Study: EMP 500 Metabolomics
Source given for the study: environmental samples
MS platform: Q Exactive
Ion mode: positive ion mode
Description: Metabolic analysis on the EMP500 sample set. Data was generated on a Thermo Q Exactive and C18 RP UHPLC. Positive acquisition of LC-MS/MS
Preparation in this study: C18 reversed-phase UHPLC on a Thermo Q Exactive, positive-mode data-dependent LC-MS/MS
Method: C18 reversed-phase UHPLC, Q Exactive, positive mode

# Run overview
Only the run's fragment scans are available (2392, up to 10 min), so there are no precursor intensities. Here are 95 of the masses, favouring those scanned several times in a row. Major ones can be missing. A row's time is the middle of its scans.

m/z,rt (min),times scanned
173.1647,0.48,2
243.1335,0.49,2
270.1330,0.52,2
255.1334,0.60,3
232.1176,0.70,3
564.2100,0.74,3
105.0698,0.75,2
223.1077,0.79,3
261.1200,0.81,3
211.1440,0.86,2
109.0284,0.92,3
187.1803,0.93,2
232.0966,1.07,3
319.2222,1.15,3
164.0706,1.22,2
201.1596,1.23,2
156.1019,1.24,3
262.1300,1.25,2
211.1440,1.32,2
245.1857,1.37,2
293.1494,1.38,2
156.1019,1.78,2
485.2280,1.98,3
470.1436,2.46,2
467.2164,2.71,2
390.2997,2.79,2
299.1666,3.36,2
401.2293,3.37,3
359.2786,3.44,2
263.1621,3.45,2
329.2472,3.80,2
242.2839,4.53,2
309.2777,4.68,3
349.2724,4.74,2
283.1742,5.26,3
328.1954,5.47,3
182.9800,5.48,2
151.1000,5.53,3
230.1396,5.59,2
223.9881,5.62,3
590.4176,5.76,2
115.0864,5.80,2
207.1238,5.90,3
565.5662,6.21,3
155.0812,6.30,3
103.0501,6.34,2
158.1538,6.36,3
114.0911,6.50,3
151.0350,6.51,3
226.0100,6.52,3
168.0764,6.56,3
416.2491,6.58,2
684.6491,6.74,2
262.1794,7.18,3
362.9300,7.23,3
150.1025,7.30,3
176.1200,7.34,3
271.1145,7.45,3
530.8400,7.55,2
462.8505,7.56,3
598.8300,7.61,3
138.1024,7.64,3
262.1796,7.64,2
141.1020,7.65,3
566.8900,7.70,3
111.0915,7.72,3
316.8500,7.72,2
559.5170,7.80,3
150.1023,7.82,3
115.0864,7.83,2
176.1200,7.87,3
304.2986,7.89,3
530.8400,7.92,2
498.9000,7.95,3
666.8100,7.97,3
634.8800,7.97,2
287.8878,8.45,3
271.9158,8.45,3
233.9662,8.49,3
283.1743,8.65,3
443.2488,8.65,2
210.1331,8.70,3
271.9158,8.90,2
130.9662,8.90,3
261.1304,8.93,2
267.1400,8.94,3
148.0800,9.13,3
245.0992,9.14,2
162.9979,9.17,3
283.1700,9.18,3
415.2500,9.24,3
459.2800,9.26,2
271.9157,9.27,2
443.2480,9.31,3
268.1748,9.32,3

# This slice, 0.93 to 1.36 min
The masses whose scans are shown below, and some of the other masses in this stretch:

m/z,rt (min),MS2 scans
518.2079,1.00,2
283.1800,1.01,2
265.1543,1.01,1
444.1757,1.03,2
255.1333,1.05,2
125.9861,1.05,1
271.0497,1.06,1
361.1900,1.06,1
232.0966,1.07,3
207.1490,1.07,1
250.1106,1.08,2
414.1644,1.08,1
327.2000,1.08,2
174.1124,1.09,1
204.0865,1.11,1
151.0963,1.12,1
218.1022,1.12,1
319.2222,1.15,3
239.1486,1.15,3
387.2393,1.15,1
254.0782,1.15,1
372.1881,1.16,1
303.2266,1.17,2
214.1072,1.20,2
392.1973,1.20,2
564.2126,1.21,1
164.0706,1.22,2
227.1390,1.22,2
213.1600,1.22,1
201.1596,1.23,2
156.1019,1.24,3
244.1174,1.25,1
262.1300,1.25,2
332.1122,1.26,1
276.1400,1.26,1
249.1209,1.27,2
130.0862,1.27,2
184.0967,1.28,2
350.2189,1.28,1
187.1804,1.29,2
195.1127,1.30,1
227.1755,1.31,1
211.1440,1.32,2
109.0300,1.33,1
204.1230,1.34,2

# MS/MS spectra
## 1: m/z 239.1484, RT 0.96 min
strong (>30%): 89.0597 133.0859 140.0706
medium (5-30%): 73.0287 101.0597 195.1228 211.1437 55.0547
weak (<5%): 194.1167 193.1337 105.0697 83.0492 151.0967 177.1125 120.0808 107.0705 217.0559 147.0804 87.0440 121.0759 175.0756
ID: Tentatively pentaethylene glycol, OCCOCCOCCOCCOCCO or a related isomer (C10H22O6, [M+H]+). Estimated probability 0.58.
Possible structures for C10H22O6 [M+H]+ (probability):
pentaethylene glycol, OCCOCCOCCOCCOCCO 0.43
none of these 0.57
Assigned peaks:
55.0547 C4H7+
73.0287 C3H5O2+
89.0597 C4H9O2+
101.0597 C5H9O2+
133.0859 C6H13O3+
195.1228 C8H19O5+ (loss of C2H4O)

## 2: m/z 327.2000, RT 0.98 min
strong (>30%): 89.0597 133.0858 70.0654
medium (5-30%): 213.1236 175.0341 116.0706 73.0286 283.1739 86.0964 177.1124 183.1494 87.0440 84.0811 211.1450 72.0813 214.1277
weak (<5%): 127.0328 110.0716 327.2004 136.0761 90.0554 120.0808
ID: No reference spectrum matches. Formula: undetermined. Fragments with one fitting formula: 133.0858 C6H13O3+, 116.0706 C5H10NO2+, 89.0597 C4H9O2+, 87.0440 C4H7O2+, 86.0964 C5H12N+, 84.0811 C5H10N+, 73.0286 C3H5O2+, 72.0813 C4H10N+, 70.0654 C4H8N+. Often a marker: 133.0858 (polyethylene glycol unit), 89.0597 (polyethylene glycol unit), 70.0654 (proline immonium); isomers are possible.

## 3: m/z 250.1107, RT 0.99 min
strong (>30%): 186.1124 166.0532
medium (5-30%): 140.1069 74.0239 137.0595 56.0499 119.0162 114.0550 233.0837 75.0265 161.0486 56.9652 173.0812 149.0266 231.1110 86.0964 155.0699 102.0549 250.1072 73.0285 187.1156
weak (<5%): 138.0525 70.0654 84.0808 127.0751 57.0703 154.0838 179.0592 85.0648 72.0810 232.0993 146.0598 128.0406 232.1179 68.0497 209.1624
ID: Ion C10H20NO4S+, likely [M+H]+ of C10H19NO4S; structure open. Estimated probability 0.94.
Possible structures for C10H19NO4S [M+H]+ (probability):
CCCCC(=O)NC(CCS(C)=O)C(=O)O (in silico) 0.12
none of these 0.88
Assigned peaks:
56.0499 C3H6N+
57.0703 C4H9+
70.0654 C4H8N+
73.0285 C3H5O2+
74.0239 C2H4NO2+
75.0265 C3H7S+
84.0808 C5H10N+
86.0964 C5H12N+
102.0549 C4H8NO2+
114.0550 C5H8NO2+
119.0162 C4H7O2S+
127.0751 C7H11O2+
137.0595 C8H9O2+
140.1069 C8H14NO+
149.0266 C5H9O3S+
155.0699 C8H11O3+
166.0532 C5H12NO3S+ (loss of C5H8O)
173.0812 C8H13O4+ (loss of C2H7NS)
186.1124 C9H16NO3+ (loss of CH4OS)
233.0837 C10H17O4S+ (loss of NH3)

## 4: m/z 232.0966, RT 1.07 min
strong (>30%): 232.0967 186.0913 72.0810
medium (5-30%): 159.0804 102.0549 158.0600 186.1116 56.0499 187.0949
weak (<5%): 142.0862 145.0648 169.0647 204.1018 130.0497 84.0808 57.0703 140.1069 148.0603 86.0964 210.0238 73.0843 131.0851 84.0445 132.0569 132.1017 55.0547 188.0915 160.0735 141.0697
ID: The ion is C13H14NO3+. Estimated probability 0.99.
Assigned peaks:
56.0499 C3H6N+
102.0549 C4H8NO2+
130.0497 C5H8NO3+
145.0648 C10H9O+ (loss of C3H5NO2)
158.0600 C10H8NO+ (loss of C3H6O2)
159.0804 C11H11O+ (loss of C2H3NO2)
169.0647 C12H9O+ (loss of CH5NO2)
186.0913 C12H12NO+ (loss of CH2O2)
204.1018 C12H14NO2+ (loss of CO)
232.0967 C13H14NO3+ (precursor)

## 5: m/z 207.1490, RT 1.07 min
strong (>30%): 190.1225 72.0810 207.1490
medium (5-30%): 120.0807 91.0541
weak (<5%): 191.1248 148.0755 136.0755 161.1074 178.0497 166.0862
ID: Ion C12H19N2O+, likely [M+H]+ of C12H18N2O; structure open. Estimated probability 0.99.
Possible structures for C12H18N2O [M+H]+ (probability):
N-(4-aminobutyl)-2-phenylacetamide, NCCCCNC(=O)Cc1ccccc1 (in silico) 0.22
none of these 0.78
Assigned peaks:
72.0810 C4H10N+
91.0541 C7H7+
120.0807 C8H10N+ (loss of C4H9NO)
190.1225 C12H16NO+ (loss of NH3)
207.1490 C12H19N2O+ (precursor)

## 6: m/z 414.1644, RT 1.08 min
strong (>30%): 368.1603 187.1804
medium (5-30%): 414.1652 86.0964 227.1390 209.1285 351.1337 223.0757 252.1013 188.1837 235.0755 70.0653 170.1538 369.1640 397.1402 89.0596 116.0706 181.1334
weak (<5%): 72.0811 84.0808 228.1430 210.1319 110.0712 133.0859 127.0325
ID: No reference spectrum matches. Candidate ion formulas, none certain: C21H24N3O6+ 0.64. Top candidate: [M+H]+ of C21H23N3O6. Assuming C21H24N3O6+: assigned ions: 397.1402 C21H21N2O6+, 368.1603 C20H22N3O4+, 351.1337 C20H19N2O4+, 252.1013 C16H14NO2+, 235.0755 C16H11O2+, 227.1390 C11H19N2O3+, 223.0757 C15H11O2+, 209.1285 C11H17N2O2+, 181.1334 C10H17N2O+, 116.0706 C5H10NO2+, 86.0964 C5H12N+, 84.0808 C5H10N+, 72.0811 C4H10N+, 70.0653 C4H8N+. Precursor loses CH2O2 to 368.1603.

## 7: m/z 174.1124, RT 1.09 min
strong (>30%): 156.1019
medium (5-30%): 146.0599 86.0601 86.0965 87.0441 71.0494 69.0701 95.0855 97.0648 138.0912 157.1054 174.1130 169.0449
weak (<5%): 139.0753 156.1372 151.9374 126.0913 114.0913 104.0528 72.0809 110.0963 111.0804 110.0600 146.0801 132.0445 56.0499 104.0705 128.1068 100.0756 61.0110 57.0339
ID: Ion C8H16NO3+, likely [M+H]+ of C8H15NO3; structure open. Estimated probability 0.80.
Assigned peaks:
69.0701 C5H9+
71.0494 C4H7O+
86.0601 C4H8NO+ (loss of C4H8O2)
86.0965 C5H12N+ (loss of C3H4O3)
87.0441 C4H7O2+ (loss of C4H9NO)
95.0855 C7H11+ (loss of CH5NO3)
97.0648 C6H9O+ (loss of C2H7NO2)
114.0913 C6H12NO+ (loss of C2H4O2)
126.0913 C7H12NO+ (loss of CH4O2)
138.0912 C8H12NO+ (loss of 2 H2O)
139.0753 C8H11O2+ (loss of H2O + NH3)
156.1019 C8H14NO2+ (loss of H2O)
174.1130 C8H16NO3+ (precursor)

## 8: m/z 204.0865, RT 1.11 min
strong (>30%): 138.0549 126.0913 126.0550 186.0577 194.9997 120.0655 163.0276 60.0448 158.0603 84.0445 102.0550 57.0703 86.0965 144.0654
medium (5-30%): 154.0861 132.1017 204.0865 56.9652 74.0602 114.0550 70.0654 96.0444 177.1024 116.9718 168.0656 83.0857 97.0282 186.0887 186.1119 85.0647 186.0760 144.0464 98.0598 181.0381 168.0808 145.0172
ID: The ion is C8H14NO5+. Estimated probability 1.00.
Possible structures (probability):
N-acetylglucosamine, CC(=O)NC1C(O)OC(CO)C(O)C1O as [M+H-H2O]+ 0.17
CC(=O)NC1C2OCC(O2)C(O)C1O as [M+H]+ 0.04
N-Acetyl-D-Mannosamine, CC(=O)NC(C=O)C(O)C(O)C(O)CO as [M+H-H2O]+ 0.03
none of these 0.76
Assigned peaks:
57.0703 C4H9+
60.0448 C2H6NO+
70.0654 C4H8N+
74.0602 C3H8NO+
83.0857 C6H11+
84.0445 C4H6NO+
85.0647 C5H9O+
86.0965 C5H12N+
96.0444 C5H6NO+
97.0282 C5H5O2+
98.0598 C5H8NO+
102.0550 C4H8NO2+
114.0550 C5H8NO2+ (loss of C3H6O3)
120.0655 C4H10NO3+ (loss of C4H4O2)
126.0550 C6H8NO2+ (loss of C2H6O3)
126.0913 C7H12NO+ (loss of CH2O4)
132.1017 C6H14NO2+ (loss of C2O3)
138.0549 C7H8NO2+
144.0654 C6H10NO3+ (loss of C2H4O2)
168.0656 C8H10NO3+ (loss of 2 H2O)
186.0760 C8H12NO4+ (loss of H2O)
204.0865 C8H14NO5+ (precursor)

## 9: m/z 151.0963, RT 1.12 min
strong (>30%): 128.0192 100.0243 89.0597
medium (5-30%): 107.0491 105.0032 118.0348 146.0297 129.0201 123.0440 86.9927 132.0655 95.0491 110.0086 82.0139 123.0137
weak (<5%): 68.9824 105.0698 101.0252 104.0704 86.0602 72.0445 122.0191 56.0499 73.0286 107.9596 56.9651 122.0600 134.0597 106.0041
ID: The ion is C6H15O4+. Much of the strong signal is not assigned to this ion.

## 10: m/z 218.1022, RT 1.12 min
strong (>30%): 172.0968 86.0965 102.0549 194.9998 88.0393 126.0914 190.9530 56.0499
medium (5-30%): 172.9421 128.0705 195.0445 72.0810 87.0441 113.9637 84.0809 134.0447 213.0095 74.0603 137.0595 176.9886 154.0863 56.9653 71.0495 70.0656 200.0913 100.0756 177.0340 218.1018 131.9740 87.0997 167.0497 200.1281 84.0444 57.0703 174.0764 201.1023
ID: Ion C9H16NO5+, likely [M+H]+ of C9H15NO5; structure open. Estimated probability 0.97.
Assigned peaks:
56.0499 C3H6N+
57.0703 C4H9+
70.0656 C4H8N+
71.0495 C4H7O+
72.0810 C4H10N+
74.0603 C3H8NO+
84.0444 C4H6NO+
84.0809 C5H10N+
86.0965 C5H12N+
87.0441 C4H7O2+
88.0393 C3H6NO2+
100.0756 C5H10NO+
102.0549 C4H8NO2+
126.0914 C7H12NO+ (loss of C2H4O4)
128.0705 C6H10NO2+ (loss of C3H6O3)
134.0447 C4H8NO4+ (loss of C5H8O)
137.0595 C8H9O2+
154.0863 C8H12NO2+ (loss of CH2O2 + H2O)
172.0968 C8H14NO3+ (loss of CH2O2)
174.0764 C7H12NO4+ (loss of C2H4O)
200.0913 C9H14NO4+ (loss of H2O)
218.1018 C9H16NO5+ (precursor)

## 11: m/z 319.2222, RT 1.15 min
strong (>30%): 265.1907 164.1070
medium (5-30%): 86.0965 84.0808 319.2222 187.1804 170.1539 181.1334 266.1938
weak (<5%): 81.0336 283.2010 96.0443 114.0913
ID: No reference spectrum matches. Candidate ion formulas, none certain: C15H31N2O5+ 0.74. Top candidate: [M+H]+ of C15H30N2O5. Assuming C15H31N2O5+: assigned ions: 265.1907 C15H25N2O2+, 187.1804 C10H23N2O+, 170.1539 C10H20NO+, 164.1070 C10H14NO+, 86.0965 C5H12N+, 84.0808 C5H10N+, 81.0336 C5H5O+. Precursor loses 3 H2O to 265.1907.

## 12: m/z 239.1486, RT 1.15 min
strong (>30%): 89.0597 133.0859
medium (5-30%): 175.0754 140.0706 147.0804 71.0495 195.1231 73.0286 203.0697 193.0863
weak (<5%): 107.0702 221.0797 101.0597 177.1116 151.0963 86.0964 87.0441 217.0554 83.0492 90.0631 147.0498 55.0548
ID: Tentatively pentaethylene glycol, OCCOCCOCCOCCOCCO or a related isomer (C10H22O6, [M+H]+). Estimated probability 0.58.
Possible structures for C10H22O6 [M+H]+ (probability):
pentaethylene glycol, OCCOCCOCCOCCOCCO 0.43
none of these 0.57
Assigned peaks:
71.0495 C4H7O+
73.0286 C3H5O2+
89.0597 C4H9O2+
107.0702 C4H11O3+
133.0859 C6H13O3+
195.1231 C8H19O5+ (loss of C2H4O)

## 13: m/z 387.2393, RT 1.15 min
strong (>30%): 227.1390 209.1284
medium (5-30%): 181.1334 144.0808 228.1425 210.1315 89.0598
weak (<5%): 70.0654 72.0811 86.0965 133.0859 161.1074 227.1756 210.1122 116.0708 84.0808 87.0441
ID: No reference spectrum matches. Formula: undetermined. Fragments with one fitting formula: 144.0808 C10H10N+, 89.0598 C4H9O2+.

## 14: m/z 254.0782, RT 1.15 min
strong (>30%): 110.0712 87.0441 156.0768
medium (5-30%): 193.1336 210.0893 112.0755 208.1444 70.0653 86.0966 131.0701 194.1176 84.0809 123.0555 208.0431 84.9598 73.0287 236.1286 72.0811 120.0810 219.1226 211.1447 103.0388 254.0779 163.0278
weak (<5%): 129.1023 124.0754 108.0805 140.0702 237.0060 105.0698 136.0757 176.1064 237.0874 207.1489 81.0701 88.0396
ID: Tentative composition C13H13NNaO3+. Another ion of the same compound would help confirm this.

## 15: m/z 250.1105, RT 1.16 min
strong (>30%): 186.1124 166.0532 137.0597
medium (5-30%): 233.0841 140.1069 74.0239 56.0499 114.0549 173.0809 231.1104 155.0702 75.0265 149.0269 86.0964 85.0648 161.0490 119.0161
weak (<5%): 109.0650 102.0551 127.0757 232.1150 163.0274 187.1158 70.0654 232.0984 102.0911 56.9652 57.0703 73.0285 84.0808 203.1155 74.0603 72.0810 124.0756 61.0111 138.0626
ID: Ion C10H20NO4S+, likely [M+H]+ of C10H19NO4S; structure open. Estimated probability 0.94.
Assigned peaks:
56.0499 C3H6N+
74.0239 C2H4NO2+
75.0265 C3H7S+
85.0648 C5H9O+
86.0964 C5H12N+
102.0551 C4H8NO2+
109.0650 C7H9O+
114.0549 C5H8NO2+
119.0161 C4H7O2S+
127.0757 C7H11O2+
137.0597 C8H9O2+
140.1069 C8H14NO+
149.0269 C5H9O3S+
155.0702 C8H11O3+
166.0532 C5H12NO3S+ (loss of C5H8O)
173.0809 C8H13O4+ (loss of C2H7NS)
186.1124 C9H16NO3+ (loss of CH4OS)
233.0841 C10H17O4S+ (loss of NH3)

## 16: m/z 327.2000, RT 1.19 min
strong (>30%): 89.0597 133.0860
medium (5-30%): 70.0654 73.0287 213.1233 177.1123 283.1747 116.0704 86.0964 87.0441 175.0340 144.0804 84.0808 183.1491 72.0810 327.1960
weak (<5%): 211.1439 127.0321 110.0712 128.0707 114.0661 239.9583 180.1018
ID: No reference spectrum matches. Formula: undetermined. Fragments with one fitting formula: 133.0860 C6H13O3+, 116.0704 C5H10NO2+, 89.0597 C4H9O2+, 87.0441 C4H7O2+, 86.0964 C5H12N+, 84.0808 C5H10N+, 73.0287 C3H5O2+, 72.0810 C4H10N+, 70.0654 C4H8N+. Often a marker: 133.0860 (polyethylene glycol unit), 89.0597 (polyethylene glycol unit), 70.0654 (proline immonium); isomers are possible.

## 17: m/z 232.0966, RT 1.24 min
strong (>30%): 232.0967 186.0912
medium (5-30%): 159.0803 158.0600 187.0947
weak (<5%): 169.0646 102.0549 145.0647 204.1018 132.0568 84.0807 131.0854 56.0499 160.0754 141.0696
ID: The ion is C13H14NO3+. Estimated probability 0.99.
Assigned peaks:
102.0549 C4H8NO2+
145.0647 C10H9O+ (loss of C3H5NO2)
158.0600 C10H8NO+ (loss of C3H6O2)
159.0803 C11H11O+ (loss of C2H3NO2)
169.0646 C12H9O+ (loss of CH5NO2)
186.0912 C12H12NO+ (loss of CH2O2)
232.0967 C13H14NO3+ (precursor)

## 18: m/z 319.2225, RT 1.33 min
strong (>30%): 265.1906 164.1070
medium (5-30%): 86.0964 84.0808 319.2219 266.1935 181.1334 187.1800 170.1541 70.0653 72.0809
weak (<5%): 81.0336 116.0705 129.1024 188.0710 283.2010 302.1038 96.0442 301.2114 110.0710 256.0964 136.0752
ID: Formula C15H30N2O5 ([M+H]+), rings plus double bonds: 2. No structure assigned.
Assigned peaks:
70.0653 C4H8N+
72.0809 C4H10N+
84.0808 C5H10N+
86.0964 C5H12N+
164.1070 C10H14NO+
170.1541 C10H20NO+
187.1800 C10H23N2O+
265.1906 C15H25N2O2+ (loss of 3 H2O)
319.2219 C15H31N2O5+ (precursor)

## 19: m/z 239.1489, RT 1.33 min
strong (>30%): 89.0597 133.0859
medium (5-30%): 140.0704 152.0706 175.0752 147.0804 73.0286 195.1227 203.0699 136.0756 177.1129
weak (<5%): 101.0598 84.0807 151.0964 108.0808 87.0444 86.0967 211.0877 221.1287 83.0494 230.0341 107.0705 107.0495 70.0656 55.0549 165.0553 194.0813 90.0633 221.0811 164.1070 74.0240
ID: Tentatively pentaethylene glycol, OCCOCCOCCOCCOCCO or a related isomer (C10H22O6, [M+H]+). Estimated probability 0.64.
Possible structures for C10H22O6 [M+H]+ (probability):
pentaethylene glycol, OCCOCCOCCOCCOCCO 0.43
4-[2-[2-(2-hydroxyethoxy)ethoxy]ethoxy]butane-1,3-diol, OCCOCCOCCOCC(O)CCO 0.03
none of these 0.54
Assigned peaks:
73.0286 C3H5O2+
89.0597 C4H9O2+
101.0598 C5H9O2+
133.0859 C6H13O3+
151.0964 C6H15O4+ (loss of C4H8O2)
177.1129 C8H17O4+ (loss of C2H6O2)
195.1227 C8H19O5+ (loss of C2H4O)

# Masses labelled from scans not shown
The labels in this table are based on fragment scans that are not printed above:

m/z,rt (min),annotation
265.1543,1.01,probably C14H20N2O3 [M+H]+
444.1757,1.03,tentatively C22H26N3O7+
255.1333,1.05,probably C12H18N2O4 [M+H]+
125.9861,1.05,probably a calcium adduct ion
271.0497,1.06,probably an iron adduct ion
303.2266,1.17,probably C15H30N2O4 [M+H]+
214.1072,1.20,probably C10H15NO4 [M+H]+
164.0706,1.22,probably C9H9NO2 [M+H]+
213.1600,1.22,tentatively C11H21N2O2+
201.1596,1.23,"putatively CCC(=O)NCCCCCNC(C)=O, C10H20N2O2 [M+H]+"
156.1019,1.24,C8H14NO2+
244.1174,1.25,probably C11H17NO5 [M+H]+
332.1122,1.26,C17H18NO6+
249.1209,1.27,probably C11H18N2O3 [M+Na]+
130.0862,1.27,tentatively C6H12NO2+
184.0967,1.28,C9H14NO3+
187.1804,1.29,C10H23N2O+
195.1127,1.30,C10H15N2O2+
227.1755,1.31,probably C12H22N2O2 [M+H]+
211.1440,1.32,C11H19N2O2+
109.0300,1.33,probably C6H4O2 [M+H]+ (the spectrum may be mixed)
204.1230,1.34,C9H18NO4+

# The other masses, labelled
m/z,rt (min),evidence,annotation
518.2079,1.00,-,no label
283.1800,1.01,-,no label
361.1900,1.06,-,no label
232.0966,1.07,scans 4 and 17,C13H14NO3+
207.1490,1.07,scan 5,probably C12H18N2O [M+H]+
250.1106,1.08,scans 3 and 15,probably C10H19NO4S [M+H]+
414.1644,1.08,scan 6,no label
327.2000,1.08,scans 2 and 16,no label
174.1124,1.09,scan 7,probably C8H15NO3 [M+H]+
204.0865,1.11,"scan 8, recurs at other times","C8H14NO5+ (perhaps background, or a peak's tail)"
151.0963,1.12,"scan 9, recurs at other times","probably C6H15O4+ (the spectrum may be mixed) (perhaps background, or a peak's tail)"
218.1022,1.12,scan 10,probably C9H15NO5 [M+H]+
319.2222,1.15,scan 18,probably C15H30N2O5 [M+H]+
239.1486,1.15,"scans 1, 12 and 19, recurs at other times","tentatively pentaethylene glycol or an isomer, C10H22O6 [M+H]+, usually a lab contaminant (perhaps background, or a peak's tail)"
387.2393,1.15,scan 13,no label
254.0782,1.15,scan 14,tentatively C13H13NNaO3+
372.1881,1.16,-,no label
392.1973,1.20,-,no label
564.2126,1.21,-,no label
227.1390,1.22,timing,probably [M+H]+ of the molecule that gives 249.1209 (C11H18N2O3)
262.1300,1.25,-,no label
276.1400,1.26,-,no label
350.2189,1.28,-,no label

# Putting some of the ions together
- At 1.27 min, 2 masses probably come from one molecule, C11H18N2O3: 249.1209 [M+Na]+ and 227.1390 [M+H]+.